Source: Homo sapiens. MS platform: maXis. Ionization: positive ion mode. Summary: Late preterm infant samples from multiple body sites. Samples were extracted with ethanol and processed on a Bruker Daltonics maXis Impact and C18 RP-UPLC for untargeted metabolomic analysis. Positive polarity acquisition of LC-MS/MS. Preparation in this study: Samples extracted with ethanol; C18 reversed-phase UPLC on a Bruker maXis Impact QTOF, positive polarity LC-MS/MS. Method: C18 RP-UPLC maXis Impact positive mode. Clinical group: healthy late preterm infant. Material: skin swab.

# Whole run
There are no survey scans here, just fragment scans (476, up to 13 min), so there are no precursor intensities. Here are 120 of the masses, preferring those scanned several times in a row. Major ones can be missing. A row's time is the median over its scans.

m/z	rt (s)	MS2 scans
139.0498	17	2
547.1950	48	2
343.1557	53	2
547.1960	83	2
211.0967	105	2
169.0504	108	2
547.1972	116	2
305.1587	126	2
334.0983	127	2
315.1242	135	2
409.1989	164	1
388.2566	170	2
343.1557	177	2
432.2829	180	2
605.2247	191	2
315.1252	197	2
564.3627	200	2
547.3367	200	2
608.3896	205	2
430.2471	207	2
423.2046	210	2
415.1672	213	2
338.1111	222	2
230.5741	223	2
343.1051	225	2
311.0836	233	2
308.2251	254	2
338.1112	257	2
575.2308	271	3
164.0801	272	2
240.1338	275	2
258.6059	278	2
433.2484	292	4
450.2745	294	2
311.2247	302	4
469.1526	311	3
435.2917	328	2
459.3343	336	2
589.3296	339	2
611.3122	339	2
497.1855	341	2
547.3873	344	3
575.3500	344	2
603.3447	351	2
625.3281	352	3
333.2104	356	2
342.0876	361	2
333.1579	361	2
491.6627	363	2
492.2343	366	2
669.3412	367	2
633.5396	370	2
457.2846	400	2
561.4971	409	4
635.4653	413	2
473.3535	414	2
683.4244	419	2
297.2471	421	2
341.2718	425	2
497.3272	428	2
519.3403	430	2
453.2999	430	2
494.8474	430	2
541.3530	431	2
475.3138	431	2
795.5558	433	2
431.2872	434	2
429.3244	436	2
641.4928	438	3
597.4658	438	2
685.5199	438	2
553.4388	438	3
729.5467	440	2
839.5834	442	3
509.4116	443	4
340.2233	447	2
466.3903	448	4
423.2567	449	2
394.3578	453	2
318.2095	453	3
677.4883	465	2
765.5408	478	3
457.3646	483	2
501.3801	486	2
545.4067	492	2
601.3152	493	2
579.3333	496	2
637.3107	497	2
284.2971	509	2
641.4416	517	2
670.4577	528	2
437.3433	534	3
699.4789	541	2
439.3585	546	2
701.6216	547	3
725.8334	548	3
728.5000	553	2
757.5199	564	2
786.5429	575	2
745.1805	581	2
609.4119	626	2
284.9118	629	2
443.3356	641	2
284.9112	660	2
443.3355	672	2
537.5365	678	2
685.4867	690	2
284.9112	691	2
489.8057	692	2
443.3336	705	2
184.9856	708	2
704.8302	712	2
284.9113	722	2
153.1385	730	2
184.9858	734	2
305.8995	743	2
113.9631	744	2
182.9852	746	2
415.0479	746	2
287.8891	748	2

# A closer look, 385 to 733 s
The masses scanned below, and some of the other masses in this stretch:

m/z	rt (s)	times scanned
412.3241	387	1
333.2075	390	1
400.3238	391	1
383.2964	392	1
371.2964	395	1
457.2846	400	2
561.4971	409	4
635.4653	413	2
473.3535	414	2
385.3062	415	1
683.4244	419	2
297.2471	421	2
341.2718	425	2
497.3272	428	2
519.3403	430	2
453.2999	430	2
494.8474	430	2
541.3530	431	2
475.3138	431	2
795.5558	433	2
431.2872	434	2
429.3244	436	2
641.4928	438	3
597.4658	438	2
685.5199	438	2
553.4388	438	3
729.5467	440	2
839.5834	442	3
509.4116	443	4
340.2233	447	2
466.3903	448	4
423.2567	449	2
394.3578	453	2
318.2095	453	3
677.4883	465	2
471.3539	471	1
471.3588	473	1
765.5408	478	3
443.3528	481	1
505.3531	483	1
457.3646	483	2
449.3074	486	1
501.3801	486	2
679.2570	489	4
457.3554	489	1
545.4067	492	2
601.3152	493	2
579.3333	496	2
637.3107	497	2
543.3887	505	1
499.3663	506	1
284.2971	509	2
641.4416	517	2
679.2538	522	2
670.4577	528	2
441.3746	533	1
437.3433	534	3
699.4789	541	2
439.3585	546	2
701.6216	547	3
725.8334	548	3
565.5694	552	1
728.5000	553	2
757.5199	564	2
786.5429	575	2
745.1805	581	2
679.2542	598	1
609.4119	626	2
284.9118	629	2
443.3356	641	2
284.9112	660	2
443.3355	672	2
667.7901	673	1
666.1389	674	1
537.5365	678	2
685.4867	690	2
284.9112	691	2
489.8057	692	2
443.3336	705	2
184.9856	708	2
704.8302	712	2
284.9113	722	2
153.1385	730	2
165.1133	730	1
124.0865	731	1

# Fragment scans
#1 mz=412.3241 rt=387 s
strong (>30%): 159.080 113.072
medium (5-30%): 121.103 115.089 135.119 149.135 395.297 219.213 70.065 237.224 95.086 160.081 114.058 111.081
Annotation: Neutral losses: NH3 to 395.297. Low-mass fragments fit 135.119 C10H15+, 121.103 C9H13+, 113.072 C5H9N2O+, 70.065 C4H8N+.

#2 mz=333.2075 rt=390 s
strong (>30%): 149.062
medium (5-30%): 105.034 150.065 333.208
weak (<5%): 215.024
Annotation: Tentative composition C18H30NaO4+. This ion alone may not settle the call. Confidence 0.75.
Peak formulas, by exact mass: 105.034 C7H5O+ | 149.062 C9H9O2+ | 333.208 C18H30NaO4+ (precursor)

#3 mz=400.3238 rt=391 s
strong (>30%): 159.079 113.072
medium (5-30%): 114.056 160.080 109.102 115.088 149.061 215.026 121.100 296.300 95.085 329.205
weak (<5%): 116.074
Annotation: Low-mass fragments fit 115.088 C5H11N2O+, 114.056 C5H8NO2+, 113.072 C5H9N2O+, 109.102 C8H13+.

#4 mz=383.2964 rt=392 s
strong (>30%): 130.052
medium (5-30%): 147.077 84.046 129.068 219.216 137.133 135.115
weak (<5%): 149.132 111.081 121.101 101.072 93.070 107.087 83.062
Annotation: A weak lead: FA 16:1 amide of glutamine, C21H38N2O4, [M+H]+. Confidence 0.57.
Peak formulas, by exact mass: 84.046 C4H6NO+ | 101.072 C4H9N2O+ | 111.081 C7H11O+ | 121.101 C9H13+ | 129.068 C10H9+ | 130.052 C5H8NO3+ | 137.133 C10H17+ | 147.077 C5H11N2O3+ | 149.132 C11H17+

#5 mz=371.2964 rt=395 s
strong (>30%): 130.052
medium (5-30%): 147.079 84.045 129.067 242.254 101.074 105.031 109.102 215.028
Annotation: C20H39N2O4+; most likely C20H38N2O4 as [M+H]+. No structure assigned. Confidence 0.98. Class: Carboxylic acids and derivatives.
Peak formulas, by exact mass: 84.045 C4H6NO+ | 105.031 C2H5N2O3+ | 109.102 C8H13+ | 129.067 C5H9N2O2+ | 130.052 C5H8NO3+ | 147.079 C10H11O+
Chance of each structure for C20H38N2O4 [M+H]+: 0.09 5-amino-5-oxo-2-(pentadecanoylamino)pentanoic acid, CCCCCCCCCCCCCCC(=O)NC(CCC(N)=O)C(=O)O (in silico) | 0.91 something else

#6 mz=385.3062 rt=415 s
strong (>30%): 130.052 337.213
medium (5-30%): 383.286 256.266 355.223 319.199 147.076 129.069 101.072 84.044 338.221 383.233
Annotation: Gln-C16:0, C21H40N2O4, [M+H]+, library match (level 2). SMILES CCCCCCCCCCCCCCCC(=O)NC(CCC(N)=O)C(=O)O Chain isomers are possible.
Peak formulas, by exact mass: 84.044 C4H6NO+ | 101.072 C4H9N2O+ | 129.069 C10H9+ | 147.076 C5H11N2O3+ | 256.266 C16H34NO+

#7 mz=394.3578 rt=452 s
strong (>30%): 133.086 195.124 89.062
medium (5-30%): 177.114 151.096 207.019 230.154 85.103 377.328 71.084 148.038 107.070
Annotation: C21H48NO5+; most likely C21H44O5 as [M+NH4]+. No structure assigned. Confidence 0.94. Class: Organooxygen compounds.
Peak formulas, by exact mass: 71.084 C5H11+ | 85.103 C6H13+ | 107.070 C4H11O3+ | 151.096 C6H15O4+ | 195.124 C8H19O5+ | 377.328 C21H45O5+
Chance of each structure for C21H44O5 [M+NH4]+: 0.13 2-[2-[2-(2-tridecoxyethoxy)ethoxy]ethoxy]ethanol, CCCCCCCCCCCCCOCCOCCOCCOCCO | 0.06 2-[2-[2-(2-tridecan-7-yloxyethoxy)ethoxy]ethoxy]ethanol, CCCCCCC(CCCCCC)OCCOCCOCCOCCO | 0.04 CCCCCCCCCCCC(C)OCCOCCOCCOCCO (in silico) | 0.77 something else

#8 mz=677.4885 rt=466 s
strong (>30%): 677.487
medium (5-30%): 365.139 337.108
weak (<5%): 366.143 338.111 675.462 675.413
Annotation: Tentative composition C34H70NaO11+. This ion alone may not settle the call.

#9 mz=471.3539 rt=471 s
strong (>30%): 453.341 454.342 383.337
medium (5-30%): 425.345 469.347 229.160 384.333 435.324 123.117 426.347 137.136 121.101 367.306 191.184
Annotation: C30H47O4+; most likely C30H46O4 as [M+H]+. No structure assigned. Confidence 0.87.
Peak formulas, by exact mass: 121.101 C9H13+ | 123.117 C9H15+ | 229.160 C16H21O+ | 425.345 C29H45O2+ | 435.324 C30H43O2+ | 453.341 C30H45O3+

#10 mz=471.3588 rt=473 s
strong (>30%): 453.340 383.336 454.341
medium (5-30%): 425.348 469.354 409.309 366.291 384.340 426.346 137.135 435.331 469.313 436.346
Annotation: Tentative composition C29H47N2O3+. A better scan would help confirm this.

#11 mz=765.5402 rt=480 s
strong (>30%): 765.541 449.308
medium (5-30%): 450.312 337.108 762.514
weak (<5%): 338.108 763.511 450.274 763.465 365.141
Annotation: Tentative composition C42H79NaO8P+. This ion alone may not settle the call.

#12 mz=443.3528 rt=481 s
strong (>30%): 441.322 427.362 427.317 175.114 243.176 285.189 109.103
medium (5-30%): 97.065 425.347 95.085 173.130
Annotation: Tentative composition C29H47O3+. Confidence 0.71.
Peak formulas, by exact mass: 95.085 C7H11+ | 97.065 C6H9O+ | 109.103 C8H13+ | 175.114 C12H15O+ | 243.176 C17H23O+ | 425.347 C29H45O2+ | 427.317 C28H43O3+
Chance of each structure for C29H46O3 [M+H]+: 0.22 CCC(CCC(C)C1CCC2C3CCC4=CC(=O)CCC4(C)C3CCC12C)C(C)C(=O)O | 0.04 C=CC(O)(CCC(C)C1CCC2C3CC(O)C4=CC(=O)CCC4(C)C3CCC12C)C(C)C | 0.04 CCCCCCCCCCC(=O)OC1CCC2C1CCC1C2CCC2=CC(=O)CCC21C | 0.70 something else

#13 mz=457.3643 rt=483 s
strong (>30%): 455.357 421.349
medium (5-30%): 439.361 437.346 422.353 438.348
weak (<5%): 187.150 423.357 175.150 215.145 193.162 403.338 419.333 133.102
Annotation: Tentative composition C30H47O3+. What was isolated is the M+2 isotope of that ion. Confidence 0.78.

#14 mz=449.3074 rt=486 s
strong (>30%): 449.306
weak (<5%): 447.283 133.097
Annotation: Ion formula C28H42NaO3+; adduct and structure open. This ion alone may not settle the call.

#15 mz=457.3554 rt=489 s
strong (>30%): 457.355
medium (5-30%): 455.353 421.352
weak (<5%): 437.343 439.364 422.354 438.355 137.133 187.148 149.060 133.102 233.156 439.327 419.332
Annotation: Tentative composition C30H47O3+. What was isolated is the M+2 isotope of that ion. Confidence 0.61.

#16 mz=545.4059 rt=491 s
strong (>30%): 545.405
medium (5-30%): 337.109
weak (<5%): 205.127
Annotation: Tentative composition C28H58NaO8+. This ion alone may not settle the call.

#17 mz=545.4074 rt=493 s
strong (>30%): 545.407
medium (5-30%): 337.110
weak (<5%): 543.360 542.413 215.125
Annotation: Tentative composition C28H58NaO8+. This ion alone may not settle the call.

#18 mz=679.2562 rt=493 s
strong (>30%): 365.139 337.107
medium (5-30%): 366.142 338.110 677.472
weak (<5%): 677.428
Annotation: Tentative formulas, best first: C33H43O15+, score 0.19.

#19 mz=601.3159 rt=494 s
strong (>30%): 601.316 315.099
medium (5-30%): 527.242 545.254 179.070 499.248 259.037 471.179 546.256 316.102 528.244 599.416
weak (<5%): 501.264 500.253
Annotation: C28H51NaO10P+; most likely C28H51O10P as [M+Na]+. No structure assigned. A better scan would help confirm this. Confidence 0.77.
Peak formulas, by exact mass: 471.179 C20H33NaO9P+ | 527.242 C24H41NaO9P+ | 545.254 C24H43NaO10P+ | 601.316 C28H51NaO10P+ (precursor)

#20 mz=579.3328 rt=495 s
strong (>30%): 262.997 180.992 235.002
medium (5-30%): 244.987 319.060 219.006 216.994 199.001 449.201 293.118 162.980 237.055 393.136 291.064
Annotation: Appears at about the same time as scan 19, and together they fit one molecule, C28H51O10P, as [M+Na]+ there and [M+H]+ here. So this ion is probably C28H52O10P+.
Peak formulas, by exact mass: 162.980 C4H4O5P+ | 180.992 C4H6O6P+ | 244.987 C8H6O7P+ | 393.136 C16H26O9P+
Chance of each structure for C28H51O10P [M+H]+: 0.13 CCCCOC(=O)CC(C(=O)OCCCC)P(=O)(OCCCC)C(CC(=O)OCCCC)C(=O)OCCCC (in silico) | 0.87 something else

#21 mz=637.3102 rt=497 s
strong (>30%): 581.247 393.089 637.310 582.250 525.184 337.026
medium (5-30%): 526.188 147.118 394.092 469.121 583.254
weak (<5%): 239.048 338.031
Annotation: Tentative formulas, best first: C29H49O15+, score 0.37. Neutral losses: C4H8 to 581.247.

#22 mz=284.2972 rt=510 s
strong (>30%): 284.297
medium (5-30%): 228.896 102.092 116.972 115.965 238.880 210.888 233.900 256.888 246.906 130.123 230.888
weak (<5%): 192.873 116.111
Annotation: Likely inorganic or metal-containing ion. Confidence 0.80.

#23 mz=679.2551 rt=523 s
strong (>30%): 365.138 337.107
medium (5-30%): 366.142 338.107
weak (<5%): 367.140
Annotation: Tentative formulas, best first: C40H39O10+, score 0.21.

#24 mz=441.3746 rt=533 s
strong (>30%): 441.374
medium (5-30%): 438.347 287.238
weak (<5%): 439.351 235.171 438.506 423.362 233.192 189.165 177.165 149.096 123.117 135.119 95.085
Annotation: C30H49O2+; most likely C30H48O2 as [M+H]+. No structure assigned. A better scan would help confirm this. Confidence 0.71.
Peak formulas, by exact mass: 95.085 C7H11+ | 123.117 C9H15+ | 149.096 C10H13O+ | 177.165 C13H21+ | 189.165 C14H21+ | 233.192 C16H25O+ | 235.171 C15H23O2+ | 287.238 C20H31O+ | 423.362 C30H47O+ | 441.374 C30H49O2+ (precursor)
Chance of each structure for C30H48O2 [M+H]+: 0.12 11-oxo-alpha-amyrin, CC1CCC2(C)CCC3(C)C(=CC(=O)C4C5(C)CCC(O)C(C)(C)C5CCC43C)C2C1C | 0.10 11-oxo-beta-amyrin, CC1(C)CCC2(C)CCC3(C)C(=CC(=O)C4C5(C)CCC(O)C(C)(C)C5CCC43C)C2C1 | 0.78 something else

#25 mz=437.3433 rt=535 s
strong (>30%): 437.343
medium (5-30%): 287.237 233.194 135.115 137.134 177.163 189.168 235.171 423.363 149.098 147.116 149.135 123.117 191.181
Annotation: Tentative composition C30H45O2+. Confidence 0.80.
Peak formulas, by exact mass: 123.117 C9H15+ | 137.134 C10H17+ | 147.116 C11H15+ | 149.098 C10H13O+ | 177.163 C13H21+ | 191.181 C14H23+ | 235.171 C15H23O2+ | 287.237 C20H31O+ | 437.343 C30H45O2+ (precursor)

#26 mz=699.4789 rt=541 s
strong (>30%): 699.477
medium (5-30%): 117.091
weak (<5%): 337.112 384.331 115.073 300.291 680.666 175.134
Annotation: A weak lead: PC 30:4, C38H68NO8P, [M+H]+. What was isolated is the M+1 isotope of that ion. Confidence 0.62.

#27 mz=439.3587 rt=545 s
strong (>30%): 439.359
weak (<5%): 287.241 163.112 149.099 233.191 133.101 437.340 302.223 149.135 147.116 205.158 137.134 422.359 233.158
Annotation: Ion formula C30H47O2+; adduct and structure open. Confidence 0.98.
Peak formulas, by exact mass: 133.101 C10H13+ | 137.134 C10H17+ | 147.116 C11H15+ | 149.135 C11H17+ | 163.112 C11H15O+ | 205.158 C14H21O+ | 233.191 C16H25O+ | 439.359 C30H47O2+ (precursor)

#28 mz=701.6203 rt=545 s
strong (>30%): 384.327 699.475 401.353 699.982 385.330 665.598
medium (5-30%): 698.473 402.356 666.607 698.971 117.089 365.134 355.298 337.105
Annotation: Tentative composition C44H81N2O4+. Confidence 0.64.
Peak formulas, by exact mass: 384.327 C26H42NO+ | 401.353 C26H45N2O+ | 665.598 C44H77N2O2+

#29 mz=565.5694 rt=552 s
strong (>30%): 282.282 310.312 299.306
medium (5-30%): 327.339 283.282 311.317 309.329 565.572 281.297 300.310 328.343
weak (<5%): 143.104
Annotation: [M+H]+ of C36H72N2O2; a weak lead is N-[2-(hexadecanoylamino)ethyl]octadecanamide, CCCCCCCCCCCCCCCCCC(=O)NCCNC(=O)CCCCCCCCCCCCCCC or something close to it. A better scan would help confirm this. Confidence 0.68.
Peak formulas, by exact mass: 281.297 C18H37N2+ | 282.282 C18H36NO+ | 299.306 C18H39N2O+ | 309.329 C20H41N2+ | 310.312 C20H40NO+ | 327.339 C20H43N2O+ | 565.572 C36H73N2O2+ (precursor)

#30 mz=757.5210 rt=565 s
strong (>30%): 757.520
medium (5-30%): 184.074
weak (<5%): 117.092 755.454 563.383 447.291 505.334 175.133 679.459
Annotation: Tentative composition C42H75N2NaO6P+. This ion alone may not settle the call. Confidence 0.80.
Peak formulas, by exact mass: 117.092 C6H13O2+ | 175.133 C9H19O3+ | 757.520 C42H75N2NaO6P+ (precursor)

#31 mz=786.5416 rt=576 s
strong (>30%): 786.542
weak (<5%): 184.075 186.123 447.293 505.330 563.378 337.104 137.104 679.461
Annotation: Tentative composition C44H78NNaO7P+. This ion alone may not settle the call.

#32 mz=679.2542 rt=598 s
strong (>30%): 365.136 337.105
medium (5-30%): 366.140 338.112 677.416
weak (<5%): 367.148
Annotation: Tentative formulas, best first: C40H39O10+, score 0.13.

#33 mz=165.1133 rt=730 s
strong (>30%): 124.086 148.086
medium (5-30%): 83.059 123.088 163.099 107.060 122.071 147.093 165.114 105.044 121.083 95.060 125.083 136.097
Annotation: Tentative composition C8H13N4+. Confidence 0.81.
Peak formulas, by exact mass: 83.059 C4H7N2+ | 95.060 C5H7N2+ | 105.044 C6H5N2+ | 107.060 C6H7N2+ | 122.071 C6H8N3+ | 124.086 C6H10N3+ | 125.083 C5H9N4+ | 148.086 C8H10N3+ | 165.114 C8H13N4+ (precursor)

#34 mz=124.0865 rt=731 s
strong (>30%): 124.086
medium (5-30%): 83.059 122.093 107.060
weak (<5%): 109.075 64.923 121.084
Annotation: Ion formula C6H10N3+; adduct and structure open. Confidence 1.00. Class: Diazines.
Peak formulas, by exact mass: 83.059 C4H7N2+ | 107.060 C6H7N2+ | 124.086 C6H10N3+ (precursor)

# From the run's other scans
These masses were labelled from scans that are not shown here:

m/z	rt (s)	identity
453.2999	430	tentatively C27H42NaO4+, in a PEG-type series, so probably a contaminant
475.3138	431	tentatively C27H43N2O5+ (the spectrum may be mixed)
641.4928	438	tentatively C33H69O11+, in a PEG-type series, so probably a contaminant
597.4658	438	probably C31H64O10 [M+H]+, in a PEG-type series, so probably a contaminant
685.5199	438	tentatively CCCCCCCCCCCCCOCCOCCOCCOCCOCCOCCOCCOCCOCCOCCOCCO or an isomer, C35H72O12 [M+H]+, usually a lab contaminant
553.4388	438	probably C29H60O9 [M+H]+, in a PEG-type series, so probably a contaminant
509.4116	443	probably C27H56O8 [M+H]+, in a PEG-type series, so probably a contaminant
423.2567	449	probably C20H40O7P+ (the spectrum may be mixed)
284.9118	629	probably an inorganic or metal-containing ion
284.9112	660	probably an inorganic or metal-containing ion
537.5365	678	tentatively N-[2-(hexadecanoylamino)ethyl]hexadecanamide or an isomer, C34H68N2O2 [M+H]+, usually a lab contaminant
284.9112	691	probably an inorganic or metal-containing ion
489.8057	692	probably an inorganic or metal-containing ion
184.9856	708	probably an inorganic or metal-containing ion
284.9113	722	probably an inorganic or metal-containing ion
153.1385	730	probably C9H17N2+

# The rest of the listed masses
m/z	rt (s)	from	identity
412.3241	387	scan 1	unknown
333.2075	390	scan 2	tentatively C18H30NaO4+
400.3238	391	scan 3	unknown
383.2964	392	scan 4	tentatively FA 16:1 amide of glutamine, C21H38N2O4 [M+H]+
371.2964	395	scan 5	probably C20H38N2O4 [M+H]+
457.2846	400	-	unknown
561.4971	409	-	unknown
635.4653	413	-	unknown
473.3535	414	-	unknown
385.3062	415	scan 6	putatively Gln-C16:0 or an isomer, C21H40N2O4 [M+H]+
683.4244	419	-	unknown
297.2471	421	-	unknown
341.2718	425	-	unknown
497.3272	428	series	likely a PEG-type polymer or detergent, one of a series 44.026 Da apart in neutral mass
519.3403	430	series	likely a PEG-type polymer or detergent, one of a series 44.026 Da apart in neutral mass
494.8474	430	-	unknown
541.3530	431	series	likely a PEG-type polymer or detergent, one of a series 44.026 Da apart in neutral mass
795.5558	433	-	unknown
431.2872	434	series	likely a PEG-type polymer or detergent, one of a series 44.026 Da apart in neutral mass
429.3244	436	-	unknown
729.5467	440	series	likely a PEG-type polymer or detergent, one of a series 44.026 Da apart in neutral mass
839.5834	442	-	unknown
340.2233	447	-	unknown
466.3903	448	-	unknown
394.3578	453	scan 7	probably C21H44O5 [M+NH4]+
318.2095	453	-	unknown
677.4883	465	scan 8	tentatively C34H70NaO11+
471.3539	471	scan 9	probably C30H46O4 [M+H]+
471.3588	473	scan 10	tentatively C29H47N2O3+
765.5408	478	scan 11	tentatively C42H79NaO8P+
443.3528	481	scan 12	tentatively C29H47O3+
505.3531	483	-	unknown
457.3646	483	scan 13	perhaps an isotope peak of C30H47O3+
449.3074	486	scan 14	probably C28H42NaO3+
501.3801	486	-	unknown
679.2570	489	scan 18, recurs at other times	unknown (perhaps background, or a peak's tail)
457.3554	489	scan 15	perhaps an isotope peak of C30H47O3+
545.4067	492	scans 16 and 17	tentatively C28H58NaO8+
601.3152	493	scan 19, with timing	probably [M+Na]+ of the molecule that gives 579.3333 (C28H51O10P)
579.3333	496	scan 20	probably C28H51O10P [M+H]+
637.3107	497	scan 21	unknown
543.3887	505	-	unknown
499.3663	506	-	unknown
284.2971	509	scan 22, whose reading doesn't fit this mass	unknown
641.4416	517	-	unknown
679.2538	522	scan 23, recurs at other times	unknown (perhaps background, or a peak's tail)
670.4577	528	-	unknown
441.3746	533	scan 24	probably C30H48O2 [M+H]+
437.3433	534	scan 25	tentatively C30H45O2+
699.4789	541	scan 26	perhaps an isotope peak of C38H69NO8P+
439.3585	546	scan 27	C30H47O2+
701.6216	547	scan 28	tentatively C44H81N2O4+
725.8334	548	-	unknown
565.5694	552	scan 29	tentatively N-[2-(hexadecanoylamino)ethyl]octadecanamide or an isomer, C36H72N2O2 [M+H]+, usually a lab contaminant
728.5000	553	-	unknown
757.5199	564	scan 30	tentatively C42H75N2NaO6P+
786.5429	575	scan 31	tentatively C44H78NNaO7P+
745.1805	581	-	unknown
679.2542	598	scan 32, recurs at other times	unknown (perhaps background, or a peak's tail)
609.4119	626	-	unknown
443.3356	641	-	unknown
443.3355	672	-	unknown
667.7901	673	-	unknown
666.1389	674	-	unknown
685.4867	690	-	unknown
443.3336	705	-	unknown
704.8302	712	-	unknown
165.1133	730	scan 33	tentatively C8H13N4+
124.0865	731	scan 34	C6H10N3+

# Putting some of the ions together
- At 496 s, 2 masses probably come from one molecule, C28H51O10P: 579.3333 [M+H]+ and 601.3152 [M+Na]+.